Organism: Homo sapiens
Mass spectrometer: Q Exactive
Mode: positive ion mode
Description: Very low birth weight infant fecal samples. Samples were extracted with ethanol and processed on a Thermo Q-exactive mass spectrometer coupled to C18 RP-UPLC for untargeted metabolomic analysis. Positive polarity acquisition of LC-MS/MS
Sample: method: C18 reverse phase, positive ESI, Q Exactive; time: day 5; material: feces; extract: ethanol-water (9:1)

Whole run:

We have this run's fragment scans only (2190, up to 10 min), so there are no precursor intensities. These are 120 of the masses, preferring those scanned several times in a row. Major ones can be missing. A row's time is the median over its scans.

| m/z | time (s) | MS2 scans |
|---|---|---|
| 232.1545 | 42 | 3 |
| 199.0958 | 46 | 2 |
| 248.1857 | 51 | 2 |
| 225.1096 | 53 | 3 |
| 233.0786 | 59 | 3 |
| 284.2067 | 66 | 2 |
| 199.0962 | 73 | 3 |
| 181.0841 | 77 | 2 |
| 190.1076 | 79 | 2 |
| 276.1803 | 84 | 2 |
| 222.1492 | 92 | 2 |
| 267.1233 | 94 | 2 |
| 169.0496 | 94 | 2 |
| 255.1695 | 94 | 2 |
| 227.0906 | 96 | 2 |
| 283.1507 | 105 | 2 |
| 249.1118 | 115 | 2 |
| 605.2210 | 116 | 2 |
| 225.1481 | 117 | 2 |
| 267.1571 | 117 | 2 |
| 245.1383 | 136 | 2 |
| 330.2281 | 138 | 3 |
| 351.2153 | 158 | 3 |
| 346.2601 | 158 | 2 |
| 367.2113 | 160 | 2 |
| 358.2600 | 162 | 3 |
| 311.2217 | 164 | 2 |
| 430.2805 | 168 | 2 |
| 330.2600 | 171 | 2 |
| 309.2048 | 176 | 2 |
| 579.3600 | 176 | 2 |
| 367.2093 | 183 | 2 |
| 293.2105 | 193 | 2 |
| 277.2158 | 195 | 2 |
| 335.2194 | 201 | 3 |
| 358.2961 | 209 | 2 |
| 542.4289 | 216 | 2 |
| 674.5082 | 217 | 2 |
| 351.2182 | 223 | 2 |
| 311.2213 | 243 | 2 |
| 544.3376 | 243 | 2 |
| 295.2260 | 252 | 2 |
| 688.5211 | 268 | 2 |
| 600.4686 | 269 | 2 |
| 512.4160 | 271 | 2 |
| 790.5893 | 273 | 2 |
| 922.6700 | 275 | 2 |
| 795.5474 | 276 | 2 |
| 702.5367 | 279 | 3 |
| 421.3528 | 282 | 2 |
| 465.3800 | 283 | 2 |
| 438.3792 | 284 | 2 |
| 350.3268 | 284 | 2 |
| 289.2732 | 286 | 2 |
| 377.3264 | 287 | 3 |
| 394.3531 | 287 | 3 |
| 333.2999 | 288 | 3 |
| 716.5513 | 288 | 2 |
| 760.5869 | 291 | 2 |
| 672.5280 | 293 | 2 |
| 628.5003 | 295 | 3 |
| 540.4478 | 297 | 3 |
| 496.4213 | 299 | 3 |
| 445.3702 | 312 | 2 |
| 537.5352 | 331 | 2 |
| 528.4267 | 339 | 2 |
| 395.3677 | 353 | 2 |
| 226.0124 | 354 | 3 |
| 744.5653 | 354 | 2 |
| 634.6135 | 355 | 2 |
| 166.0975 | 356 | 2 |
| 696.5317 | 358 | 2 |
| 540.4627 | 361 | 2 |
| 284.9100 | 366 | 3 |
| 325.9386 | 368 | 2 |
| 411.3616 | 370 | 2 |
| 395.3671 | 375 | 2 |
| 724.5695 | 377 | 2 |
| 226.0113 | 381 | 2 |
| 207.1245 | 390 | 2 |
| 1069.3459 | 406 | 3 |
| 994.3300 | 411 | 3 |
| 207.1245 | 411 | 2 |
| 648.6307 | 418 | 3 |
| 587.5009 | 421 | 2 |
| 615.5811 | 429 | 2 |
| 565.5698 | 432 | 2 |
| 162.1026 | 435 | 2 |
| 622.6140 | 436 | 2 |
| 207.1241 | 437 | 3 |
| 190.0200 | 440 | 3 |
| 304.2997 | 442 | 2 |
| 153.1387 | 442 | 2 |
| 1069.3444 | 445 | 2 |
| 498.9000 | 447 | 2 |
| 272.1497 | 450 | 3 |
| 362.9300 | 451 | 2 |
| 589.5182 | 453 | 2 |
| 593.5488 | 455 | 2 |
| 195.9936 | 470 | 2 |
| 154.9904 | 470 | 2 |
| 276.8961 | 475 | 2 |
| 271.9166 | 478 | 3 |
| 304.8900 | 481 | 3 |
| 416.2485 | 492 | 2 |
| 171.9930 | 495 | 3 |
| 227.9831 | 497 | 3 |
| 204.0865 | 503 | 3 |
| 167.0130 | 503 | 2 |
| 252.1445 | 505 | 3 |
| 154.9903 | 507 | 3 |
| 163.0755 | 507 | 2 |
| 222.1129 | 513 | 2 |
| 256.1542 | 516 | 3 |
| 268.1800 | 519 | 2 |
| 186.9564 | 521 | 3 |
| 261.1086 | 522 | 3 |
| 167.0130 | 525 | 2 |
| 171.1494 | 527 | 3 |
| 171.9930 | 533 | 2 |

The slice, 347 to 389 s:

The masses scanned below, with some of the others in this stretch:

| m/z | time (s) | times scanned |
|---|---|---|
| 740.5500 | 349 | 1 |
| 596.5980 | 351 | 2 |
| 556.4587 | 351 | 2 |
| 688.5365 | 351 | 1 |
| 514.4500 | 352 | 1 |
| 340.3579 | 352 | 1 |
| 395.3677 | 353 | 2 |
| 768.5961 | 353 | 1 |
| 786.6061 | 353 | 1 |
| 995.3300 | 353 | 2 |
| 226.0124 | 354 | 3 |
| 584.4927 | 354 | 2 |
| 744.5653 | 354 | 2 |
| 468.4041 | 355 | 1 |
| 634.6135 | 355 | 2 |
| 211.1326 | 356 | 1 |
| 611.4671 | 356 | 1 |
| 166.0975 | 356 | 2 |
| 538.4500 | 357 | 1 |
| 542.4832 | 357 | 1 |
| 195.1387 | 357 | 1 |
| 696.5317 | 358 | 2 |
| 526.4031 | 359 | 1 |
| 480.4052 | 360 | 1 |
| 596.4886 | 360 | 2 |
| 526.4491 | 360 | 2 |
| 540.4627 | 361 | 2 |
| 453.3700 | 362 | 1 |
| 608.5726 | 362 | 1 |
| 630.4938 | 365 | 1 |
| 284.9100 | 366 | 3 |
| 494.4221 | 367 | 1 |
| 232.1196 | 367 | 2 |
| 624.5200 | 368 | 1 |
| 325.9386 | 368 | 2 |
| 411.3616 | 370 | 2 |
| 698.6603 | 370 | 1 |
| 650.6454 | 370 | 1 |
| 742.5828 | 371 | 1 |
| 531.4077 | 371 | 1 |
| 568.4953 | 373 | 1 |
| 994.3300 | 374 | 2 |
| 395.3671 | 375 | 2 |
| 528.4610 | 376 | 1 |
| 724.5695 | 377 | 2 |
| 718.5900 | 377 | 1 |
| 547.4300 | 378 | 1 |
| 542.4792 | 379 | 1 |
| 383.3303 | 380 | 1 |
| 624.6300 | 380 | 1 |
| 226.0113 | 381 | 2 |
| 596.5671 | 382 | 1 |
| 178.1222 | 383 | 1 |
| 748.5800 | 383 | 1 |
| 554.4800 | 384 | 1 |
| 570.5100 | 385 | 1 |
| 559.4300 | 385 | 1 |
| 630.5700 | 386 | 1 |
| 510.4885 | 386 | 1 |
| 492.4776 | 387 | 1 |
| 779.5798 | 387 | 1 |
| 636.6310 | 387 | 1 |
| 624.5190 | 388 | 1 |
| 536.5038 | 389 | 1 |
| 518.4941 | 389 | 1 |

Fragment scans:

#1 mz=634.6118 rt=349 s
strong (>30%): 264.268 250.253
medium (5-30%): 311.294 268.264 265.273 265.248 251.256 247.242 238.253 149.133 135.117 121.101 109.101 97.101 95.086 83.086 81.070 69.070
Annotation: Level 3: Cer 41:2;O2 | C41H79NO3 | [M+H]+. Sum composition; the individual chains are not resolved.
Peak assignments:
- 311.294 C20H39O2+
- 268.264 C17H34NO+
- 264.268 C18H34N+
- 250.253 C17H32N+
- 247.242 C18H31+
- 238.253 C16H32N+
- 149.133 C11H17+
- 135.117 C10H15+
- 121.101 C9H13+
- 109.101 C8H13+
- 97.101 C7H13+
- 95.086 C7H11+
- 83.086 C6H11+
- 81.070 C6H9+
- 69.070 C5H9+

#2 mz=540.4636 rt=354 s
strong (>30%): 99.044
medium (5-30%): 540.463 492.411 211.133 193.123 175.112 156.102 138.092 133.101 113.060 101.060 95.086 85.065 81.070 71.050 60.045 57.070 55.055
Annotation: Ion formula probably C32H62NO5+. Another ion of the same compound would help confirm this.
Peak assignments:
- 540.463 precursor
- 211.133 C12H19O3+
- 193.123 C12H17O2+
- 175.112 C12H15O+
- 156.102 C8H14NO2+
- 133.101 C10H13+
- 113.060 C6H9O2+
- 101.060 C5H9O2+
- 99.044 C5H7O2+
- 95.086 C7H11+
- 85.065 C5H9O+
- 81.070 C6H9+
- 71.050 C4H7O+
- 57.070 C4H9+
- 55.055 C4H7+

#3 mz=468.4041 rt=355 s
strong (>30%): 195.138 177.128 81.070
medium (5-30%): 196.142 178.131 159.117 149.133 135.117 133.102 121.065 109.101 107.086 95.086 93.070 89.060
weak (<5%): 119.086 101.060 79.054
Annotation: C28H54NO4+; most likely C28H50O4 as [M+NH4]+. No structure assigned.
Peak assignments:
- 195.138 C12H19O2+
- 177.128 C12H17O+
- 159.117 C12H15+
- 149.133 C11H17+
- 135.117 C10H15+
- 133.102 C10H13+
- 121.065 C8H9O+
- 109.101 C8H13+
- 107.086 C8H11+
- 95.086 C7H11+
- 93.070 C7H9+
- 81.070 C6H9+

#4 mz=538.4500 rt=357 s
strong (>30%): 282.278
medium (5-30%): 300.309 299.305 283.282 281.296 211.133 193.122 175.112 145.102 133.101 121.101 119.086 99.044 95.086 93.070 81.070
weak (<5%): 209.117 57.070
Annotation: Ion formula probably C32H60NO5+. Another ion of the same compound would help confirm this.
Peak assignments:
- 282.278 C18H36NO+
- 211.133 C12H19O3+
- 193.122 C12H17O2+
- 175.112 C12H15O+
- 145.102 C11H13+
- 133.101 C10H13+
- 121.101 C9H13+
- 119.086 C9H11+
- 99.044 C5H7O2+
- 95.086 C7H11+
- 93.070 C7H9+
- 81.070 C6H9+

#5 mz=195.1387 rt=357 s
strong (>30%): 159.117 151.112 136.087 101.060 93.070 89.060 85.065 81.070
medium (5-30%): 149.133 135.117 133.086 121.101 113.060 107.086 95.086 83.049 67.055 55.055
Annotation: C12H19O2+; most likely C12H18O2 as [M+H]+. No structure assigned.
Peak assignments:
- 159.117 C12H15+ (2 H2O lost)
- 151.112 C10H15O+ (C2H4O lost)
- 149.133 C11H17+ (CH2O2 lost)
- 135.117 C10H15+ (C2H4O2 lost)
- 121.101 C9H13+ (C3H6O2 lost)
- 113.060 C6H9O2+ (C6H10 lost)
- 107.086 C8H11+ (C4H8O2 lost)
- 101.060 C5H9O2+ (C7H10 lost)
- 95.086 C7H11+
- 93.070 C7H9+
- 85.065 C5H9O+
- 83.049 C5H7O+
- 81.070 C6H9+
- 67.055 C5H7+
- 55.055 C4H7+

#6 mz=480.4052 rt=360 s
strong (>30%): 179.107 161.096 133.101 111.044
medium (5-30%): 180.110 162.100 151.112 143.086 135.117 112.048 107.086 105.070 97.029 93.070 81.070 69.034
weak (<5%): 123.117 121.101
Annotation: C29H54NO4+; most likely C29H50O4 as [M+NH4]+. No structure assigned.
Peak assignments:
- 179.107 C11H15O2+
- 161.096 C11H13O+
- 151.112 C10H15O+
- 143.086 C11H11+
- 135.117 C10H15+
- 133.101 C10H13+
- 111.044 C6H7O2+
- 107.086 C8H11+
- 105.070 C8H9+
- 97.029 C5H5O2+
- 93.070 C7H9+
- 81.070 C6H9+
- 69.034 C4H5O+

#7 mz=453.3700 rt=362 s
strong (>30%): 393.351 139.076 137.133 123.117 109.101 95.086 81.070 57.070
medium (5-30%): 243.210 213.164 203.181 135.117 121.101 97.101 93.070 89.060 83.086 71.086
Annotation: Composition C31H49O2+; not identified further.
Peak assignments:
- 393.351 C29H45+ (C2H4O2 lost)
- 243.210 C18H27+
- 213.164 C16H21+
- 203.181 C15H23+
- 139.076 C8H11O2+
- 137.133 C10H17+
- 135.117 C10H15+
- 123.117 C9H15+
- 121.101 C9H13+
- 109.101 C8H13+
- 97.101 C7H13+
- 95.086 C7H11+
- 93.070 C7H9+
- 83.086 C6H11+
- 81.070 C6H9+
- 71.086 C5H11+
- 57.070 C4H9+

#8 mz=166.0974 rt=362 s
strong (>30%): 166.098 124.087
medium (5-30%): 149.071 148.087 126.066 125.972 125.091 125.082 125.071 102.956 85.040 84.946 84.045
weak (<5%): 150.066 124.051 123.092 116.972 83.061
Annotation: Composition C8H12N3O+; not identified further.
Peak assignments:
- 166.098 precursor
- 150.066 C7H8N3O+ (CH4 lost)
- 149.071 C8H9N2O+ (NH3 lost)
- 148.087 C8H10N3+ (H2O lost)
- 126.066 C5H8N3O+ (C3H4 lost)
- 125.071 C6H9N2O+ (C2H3N lost)
- 124.087 C6H10N3+ (C2H2O lost)
- 85.040 C3H5N2O+ (C5H7N lost)
- 84.045 C4H6NO+ (C4H6N2 lost)
- 83.061 C4H7N2+ (C4H5NO lost)

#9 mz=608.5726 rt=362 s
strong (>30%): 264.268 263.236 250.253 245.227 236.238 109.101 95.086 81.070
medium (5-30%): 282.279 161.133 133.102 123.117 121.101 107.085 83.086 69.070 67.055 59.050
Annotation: Small ions: 161.133 C12H17+, 133.102 C10H13+, 123.117 C9H15+, 121.101 C9H13+, 109.101 C8H13+, 107.085 C8H11+, 95.086 C7H11+, 83.086 C6H11+, 81.070 C6H9+, 69.070 C5H9+, 67.055 C5H7+, 59.050 C3H7O+. Tentative formulas, best first: C37H74N3O3+, score 0.28. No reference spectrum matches.

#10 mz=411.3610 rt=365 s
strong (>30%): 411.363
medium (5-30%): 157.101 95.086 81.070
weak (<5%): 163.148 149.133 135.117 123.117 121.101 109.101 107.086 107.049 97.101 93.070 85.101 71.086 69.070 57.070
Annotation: Composition C29H47O+; not identified further. Likely class: Steroids and steroid derivatives.
Peak assignments:
- 411.363 precursor
- 163.148 C12H19+
- 157.101 C12H13+
- 149.133 C11H17+
- 135.117 C10H15+
- 123.117 C9H15+
- 121.101 C9H13+
- 109.101 C8H13+
- 107.086 C8H11+
- 107.049 C7H7O+
- 97.101 C7H13+
- 95.086 C7H11+
- 93.070 C7H9+
- 85.101 C6H13+
- 81.070 C6H9+
- 71.086 C5H11+
- 69.070 C5H9+
- 57.070 C4H9+

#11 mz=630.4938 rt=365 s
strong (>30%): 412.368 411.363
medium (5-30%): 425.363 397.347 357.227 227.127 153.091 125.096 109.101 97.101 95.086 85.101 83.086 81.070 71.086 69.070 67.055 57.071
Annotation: Small ions: 109.101 C8H13+, 97.101 C7H13+, 95.086 C7H11+, 85.101 C6H13+, 83.086 C6H11+, 81.070 C6H9+, 71.086 C5H11+, 69.070 C5H9+, 67.055 C5H7+, 57.071 C4H9+. No confident formula. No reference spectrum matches.

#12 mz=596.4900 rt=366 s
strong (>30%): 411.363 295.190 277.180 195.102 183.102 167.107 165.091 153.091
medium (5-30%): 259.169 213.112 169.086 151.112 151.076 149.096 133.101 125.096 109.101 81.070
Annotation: C35H66NO6+; most likely C35H62O6 as [M+NH4]+. No structure assigned.
Peak assignments:
- 295.190 C17H27O4+
- 277.180 C17H25O3+
- 259.169 C17H23O2+
- 213.112 C11H17O4+
- 195.102 C11H15O3+
- 183.102 C10H15O3+
- 169.086 C9H13O3+
- 167.107 C10H15O2+
- 165.091 C10H13O2+
- 153.091 C9H13O2+
- 151.112 C10H15O+
- 151.076 C9H11O2+
- 149.096 C10H13O+
- 133.101 C10H13+
- 125.096 C8H13O+
- 109.101 C8H13+
- 81.070 C6H9+

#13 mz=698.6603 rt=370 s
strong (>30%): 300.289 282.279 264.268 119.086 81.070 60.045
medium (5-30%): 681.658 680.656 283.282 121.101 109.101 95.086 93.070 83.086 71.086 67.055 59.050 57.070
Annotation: C43H88NO5+; most likely C43H87NO5 as [M+H]+. No structure assigned. Likely class: Sphingolipids.
Peak assignments:
- 680.656 C43H86NO4+ (H2O lost)
- 300.289 C18H38NO2+
- 282.279 C18H36NO+
- 264.268 C18H34N+
- 121.101 C9H13+
- 119.086 C9H11+
- 109.101 C8H13+
- 95.086 C7H11+
- 93.070 C7H9+
- 83.086 C6H11+
- 81.070 C6H9+
- 71.086 C5H11+
- 67.055 C5H7+
- 60.045 C2H6NO+
- 59.050 C3H7O+
- 57.070 C4H9+

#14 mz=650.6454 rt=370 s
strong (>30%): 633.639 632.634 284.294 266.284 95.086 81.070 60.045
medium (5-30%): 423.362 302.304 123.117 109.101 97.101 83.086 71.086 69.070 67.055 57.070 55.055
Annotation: C42H84NO3+; most likely C42H83NO3 as [M+H]+. No structure assigned. Likely class: Sphingolipids.
Peak assignments:
- 632.634 C42H82NO2+ (H2O lost)
- 302.304 C18H40NO2+
- 284.294 C18H38NO+
- 266.284 C18H36N+
- 123.117 C9H15+
- 109.101 C8H13+
- 97.101 C7H13+
- 95.086 C7H11+
- 83.086 C6H11+
- 81.070 C6H9+
- 71.086 C5H11+
- 69.070 C5H9+
- 67.055 C5H7+
- 60.045 C2H6NO+
- 57.070 C4H9+
- 55.055 C4H7+

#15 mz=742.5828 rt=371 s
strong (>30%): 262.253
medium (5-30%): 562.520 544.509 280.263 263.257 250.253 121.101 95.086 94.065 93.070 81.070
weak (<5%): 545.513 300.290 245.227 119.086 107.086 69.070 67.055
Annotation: [M+H]+ of HexCer 36:2;O3, C42H79NO9.
Peak assignments:
- 562.520 C36H68NO3+
- 544.509 C36H66NO2+
- 300.290 C18H38NO2+
- 280.263 C18H34NO+
- 262.253 C18H32N+
- 250.253 C17H32N+
- 245.227 C18H29+
- 121.101 C9H13+
- 107.086 C8H11+
- 95.086 C7H11+
- 94.065 C6H8N+
- 93.070 C7H9+
- 81.070 C6H9+

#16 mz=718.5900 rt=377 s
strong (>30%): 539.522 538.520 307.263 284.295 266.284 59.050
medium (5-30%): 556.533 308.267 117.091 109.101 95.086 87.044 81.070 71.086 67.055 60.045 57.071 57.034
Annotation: Small ions: 109.101 C8H13+, 95.086 C7H11+, 87.044 C4H7O2+, 81.070 C6H9+, 71.086 C5H11+, 67.055 C5H7+, 60.045 C2H6NO+, 59.050 C3H7O+, 57.071 C4H9+, 57.034 C3H5O+. Tentative formulas, best first: C44H81NO4P+, score 0.14. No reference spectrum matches.

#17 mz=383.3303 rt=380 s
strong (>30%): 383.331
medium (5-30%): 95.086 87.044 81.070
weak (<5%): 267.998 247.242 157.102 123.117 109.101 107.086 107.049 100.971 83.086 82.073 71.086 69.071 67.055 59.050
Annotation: Composition C27H43O+; not identified further. Likely class: Steroids and steroid derivatives.
Peak assignments:
- 383.331 precursor
- 247.242 C18H31+
- 157.102 C12H13+
- 123.117 C9H15+
- 109.101 C8H13+
- 107.086 C8H11+
- 107.049 C7H7O+
- 95.086 C7H11+
- 83.086 C6H11+
- 81.070 C6H9+
- 71.086 C5H11+
- 69.071 C5H9+
- 67.055 C5H7+
- 59.050 C3H7O+
Ranked candidates for C27H42O [M+H]+:
- 3,5-cholestadien-7-one, CC(C)CCCC(C)C1CCC2C3C(=O)C=C4C=CCCC4(C)C3CCC12C (0.21)
- Cholest-4,6-Dien-3-One, CC(C)CCCC(C)C1CCC2C3C=CC4=CC(=O)CCC4(C)C3CCC12C (0.10)
- none of these (0.69)

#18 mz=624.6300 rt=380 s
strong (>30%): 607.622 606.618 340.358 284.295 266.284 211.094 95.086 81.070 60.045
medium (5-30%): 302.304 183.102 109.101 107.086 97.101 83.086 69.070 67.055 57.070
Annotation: [M+H]+ of Cer 40:0;O2, C40H81NO3.
Peak assignments:
- 606.618 C40H80NO2+ (H2O lost)
- 340.358 C22H46NO+
- 302.304 C18H40NO2+
- 284.295 C18H38NO+
- 266.284 C18H36N+
- 109.101 C8H13+
- 107.086 C8H11+
- 97.101 C7H13+
- 95.086 C7H11+
- 83.086 C6H11+
- 81.070 C6H9+
- 69.070 C5H9+
- 67.055 C5H7+
- 60.045 C2H6NO+
- 57.070 C4H9+

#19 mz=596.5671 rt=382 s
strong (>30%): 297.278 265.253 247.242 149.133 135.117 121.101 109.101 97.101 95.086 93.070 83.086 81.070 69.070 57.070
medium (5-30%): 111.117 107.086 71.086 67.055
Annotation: Small ions: 149.133 C11H17+, 135.117 C10H15+, 121.101 C9H13+, 111.117 C8H15+, 109.101 C8H13+, 107.086 C8H11+, 97.101 C7H13+, 95.086 C7H11+, 93.070 C7H9+, 83.086 C6H11+, 81.070 C6H9+, 71.086 C5H11+, 69.070 C5H9+, 67.055 C5H7+, 57.070 C4H9+. No confident formula. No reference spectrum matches.

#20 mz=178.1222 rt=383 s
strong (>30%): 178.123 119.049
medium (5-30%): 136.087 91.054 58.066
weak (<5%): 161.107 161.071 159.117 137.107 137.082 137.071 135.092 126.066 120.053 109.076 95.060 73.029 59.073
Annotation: Composition C11H16NO+; not identified further.
Peak assignments:
- 178.123 precursor
- 119.049 C8H7O+ (C3H9N lost)
- 91.054 C7H7+ (C4H9NO lost)
- 58.066 C3H8N+
Ranked candidates for C11H16NO [M]+:
- (2-formylphenyl)methyl-trimethylazanium, C[N+](C)(C)Cc1ccccc1C=O (0.08)
- (3-formylphenyl)methyl-trimethylazanium, C[N+](C)(C)Cc1cccc(C=O)c1 (0.05)
- none of these (0.87)

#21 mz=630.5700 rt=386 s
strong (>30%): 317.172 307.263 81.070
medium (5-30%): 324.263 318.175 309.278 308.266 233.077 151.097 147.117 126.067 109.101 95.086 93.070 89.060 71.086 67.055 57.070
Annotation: Small ions: 147.117 C11H15+, 109.101 C8H13+, 95.086 C7H11+, 93.070 C7H9+, 89.060 C4H9O2+, 81.070 C6H9+, 71.086 C5H11+, 67.055 C5H7+, 57.070 C4H9+. No confident formula. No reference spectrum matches.

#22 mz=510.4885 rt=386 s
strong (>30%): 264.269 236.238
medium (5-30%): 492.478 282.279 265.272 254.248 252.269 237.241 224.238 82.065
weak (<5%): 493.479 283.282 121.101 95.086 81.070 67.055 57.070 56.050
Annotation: Level 3: Cer 32:1;O2 | C32H63NO3 | [M+H]+. Sum composition; the individual chains are not resolved.
Peak assignments:
- 492.478 C32H62NO2+ (H2O lost)
- 282.279 C18H36NO+
- 264.269 C18H34N+
- 254.248 C16H32NO+
- 252.269 C17H34N+
- 236.238 C16H30N+
- 224.238 C15H30N+
- 82.065 C5H8N+

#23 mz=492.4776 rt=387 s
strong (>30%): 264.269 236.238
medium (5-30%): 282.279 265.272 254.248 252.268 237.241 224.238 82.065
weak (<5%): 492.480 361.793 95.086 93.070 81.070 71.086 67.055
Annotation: Appears at about the same time as scan 22, and the two masses fit one molecule, C32H63NO3, as [M+H]+ there and [M+H-H2O]+ here. Level 3: Cer 32:1;O2 | C32H63NO3 | [M+H-H2O]+. Sum composition; the individual chains are not resolved.
Peak assignments:
- 492.480 precursor
- 282.279 C18H36NO+
- 264.269 C18H34N+
- 254.248 C16H32NO+
- 252.268 C17H34N+
- 236.238 C16H30N+
- 224.238 C15H30N+
- 82.065 C5H8N+

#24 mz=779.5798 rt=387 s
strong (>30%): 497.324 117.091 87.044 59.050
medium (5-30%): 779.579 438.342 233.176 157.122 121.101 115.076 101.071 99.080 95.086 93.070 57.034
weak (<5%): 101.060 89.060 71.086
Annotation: Small ions: 121.101 C9H13+, 101.071 C4H9N2O+, 95.086 C7H11+, 93.070 C7H9+, 87.044 C4H7O2+, 59.050 C3H7O+, 57.034 C3H5O+. No confident formula. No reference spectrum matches.

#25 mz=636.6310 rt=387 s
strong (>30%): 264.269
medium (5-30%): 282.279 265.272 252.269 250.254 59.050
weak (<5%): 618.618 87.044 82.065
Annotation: [M+H]+ of Cer 18:1;O2/23:0, C41H81NO3 (rule-based lipid annotation). Double-bond positions are not determined.
Peak assignments:
- 618.618 C41H80NO2+ (H2O lost)
- 282.279 C18H36NO+
- 264.269 C18H34N+
- 252.269 C17H34N+
- 250.254 C17H32N+
- 87.044 C4H7O2+
- 59.050 C3H7O+

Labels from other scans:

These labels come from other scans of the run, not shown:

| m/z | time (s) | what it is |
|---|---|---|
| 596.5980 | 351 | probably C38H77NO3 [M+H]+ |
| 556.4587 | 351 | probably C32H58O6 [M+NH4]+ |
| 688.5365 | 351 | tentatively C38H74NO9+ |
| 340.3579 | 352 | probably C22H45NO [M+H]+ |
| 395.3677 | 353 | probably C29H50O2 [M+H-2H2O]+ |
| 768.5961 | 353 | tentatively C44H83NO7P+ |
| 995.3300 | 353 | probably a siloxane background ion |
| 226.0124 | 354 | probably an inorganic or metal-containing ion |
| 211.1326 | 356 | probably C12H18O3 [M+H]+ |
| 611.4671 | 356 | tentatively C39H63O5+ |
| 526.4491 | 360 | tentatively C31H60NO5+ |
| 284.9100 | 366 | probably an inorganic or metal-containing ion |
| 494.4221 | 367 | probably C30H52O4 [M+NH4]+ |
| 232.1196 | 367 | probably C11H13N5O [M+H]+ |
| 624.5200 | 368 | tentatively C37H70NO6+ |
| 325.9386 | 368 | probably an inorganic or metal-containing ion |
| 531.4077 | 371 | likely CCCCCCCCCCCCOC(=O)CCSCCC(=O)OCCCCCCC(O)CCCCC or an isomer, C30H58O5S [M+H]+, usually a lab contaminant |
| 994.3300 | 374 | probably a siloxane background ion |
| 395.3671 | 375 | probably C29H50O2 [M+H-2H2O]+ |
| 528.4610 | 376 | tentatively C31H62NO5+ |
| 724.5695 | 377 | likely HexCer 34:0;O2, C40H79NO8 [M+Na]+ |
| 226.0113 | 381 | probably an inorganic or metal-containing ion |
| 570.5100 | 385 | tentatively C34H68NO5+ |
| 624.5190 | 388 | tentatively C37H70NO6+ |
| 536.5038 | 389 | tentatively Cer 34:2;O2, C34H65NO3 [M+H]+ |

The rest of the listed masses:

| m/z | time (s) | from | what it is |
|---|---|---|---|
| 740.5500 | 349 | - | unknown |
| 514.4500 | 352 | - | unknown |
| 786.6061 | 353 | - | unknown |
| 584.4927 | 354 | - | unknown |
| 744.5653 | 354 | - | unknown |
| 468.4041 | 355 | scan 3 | probably C28H50O4 [M+NH4]+ |
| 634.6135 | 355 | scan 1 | Cer 41:2;O2, C41H79NO3 [M+H]+ |
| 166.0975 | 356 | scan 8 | C8H12N3O+ |
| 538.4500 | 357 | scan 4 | tentatively C32H60NO5+ |
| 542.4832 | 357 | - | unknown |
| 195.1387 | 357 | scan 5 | probably C12H18O2 [M+H]+ |
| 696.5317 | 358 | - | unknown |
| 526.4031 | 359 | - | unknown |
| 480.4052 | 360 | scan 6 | probably C29H50O4 [M+NH4]+ |
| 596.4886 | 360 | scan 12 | probably C35H62O6 [M+NH4]+ |
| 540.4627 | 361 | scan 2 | tentatively C32H62NO5+ |
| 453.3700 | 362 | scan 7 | C31H49O2+ |
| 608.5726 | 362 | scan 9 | unknown |
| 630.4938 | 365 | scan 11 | unknown |
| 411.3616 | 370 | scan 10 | C29H47O+ |
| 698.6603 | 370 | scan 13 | probably C43H87NO5 [M+H]+ |
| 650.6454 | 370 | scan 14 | probably C42H83NO3 [M+H]+ |
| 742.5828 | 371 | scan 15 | HexCer 36:2;O3, C42H79NO9 [M+H]+ |
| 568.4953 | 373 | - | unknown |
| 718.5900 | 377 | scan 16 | unknown |
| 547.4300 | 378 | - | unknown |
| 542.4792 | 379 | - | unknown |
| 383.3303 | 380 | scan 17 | C27H43O+ |
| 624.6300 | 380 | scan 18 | Cer 40:0;O2, C40H81NO3 [M+H]+ |
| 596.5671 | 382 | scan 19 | unknown |
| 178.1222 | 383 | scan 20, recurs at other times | C11H16NO+ (perhaps background, or a peak's tail) |
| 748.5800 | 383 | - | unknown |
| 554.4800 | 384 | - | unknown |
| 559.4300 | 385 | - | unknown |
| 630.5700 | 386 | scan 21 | unknown |
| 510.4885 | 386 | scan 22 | Cer 32:1;O2, C32H63NO3 [M+H]+ |
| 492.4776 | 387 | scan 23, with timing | probably [M+H-H2O]+ of the molecule that gives 510.4885 (Cer 32:1;O2) |
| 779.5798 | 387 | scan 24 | unknown |
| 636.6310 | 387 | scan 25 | Cer 18:1;O2/23:0, C41H81NO3 [M+H]+ |
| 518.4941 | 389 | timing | probably [M+H-H2O]+ of the molecule that gives 536.5038 (tentatively Cer 34:2;O2) |

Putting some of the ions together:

- At 386 s, 2 masses probably come from one molecule, Cer 32:1;O2 (C32H63NO3): 510.4885 [M+H]+ and 492.4776 [M+H-H2O]+.
- At 389 s, 2 masses probably come from one molecule, tentatively Cer 34:2;O2 (C34H65NO3): 536.5038 [M+H]+ and 518.4941 [M+H-H2O]+.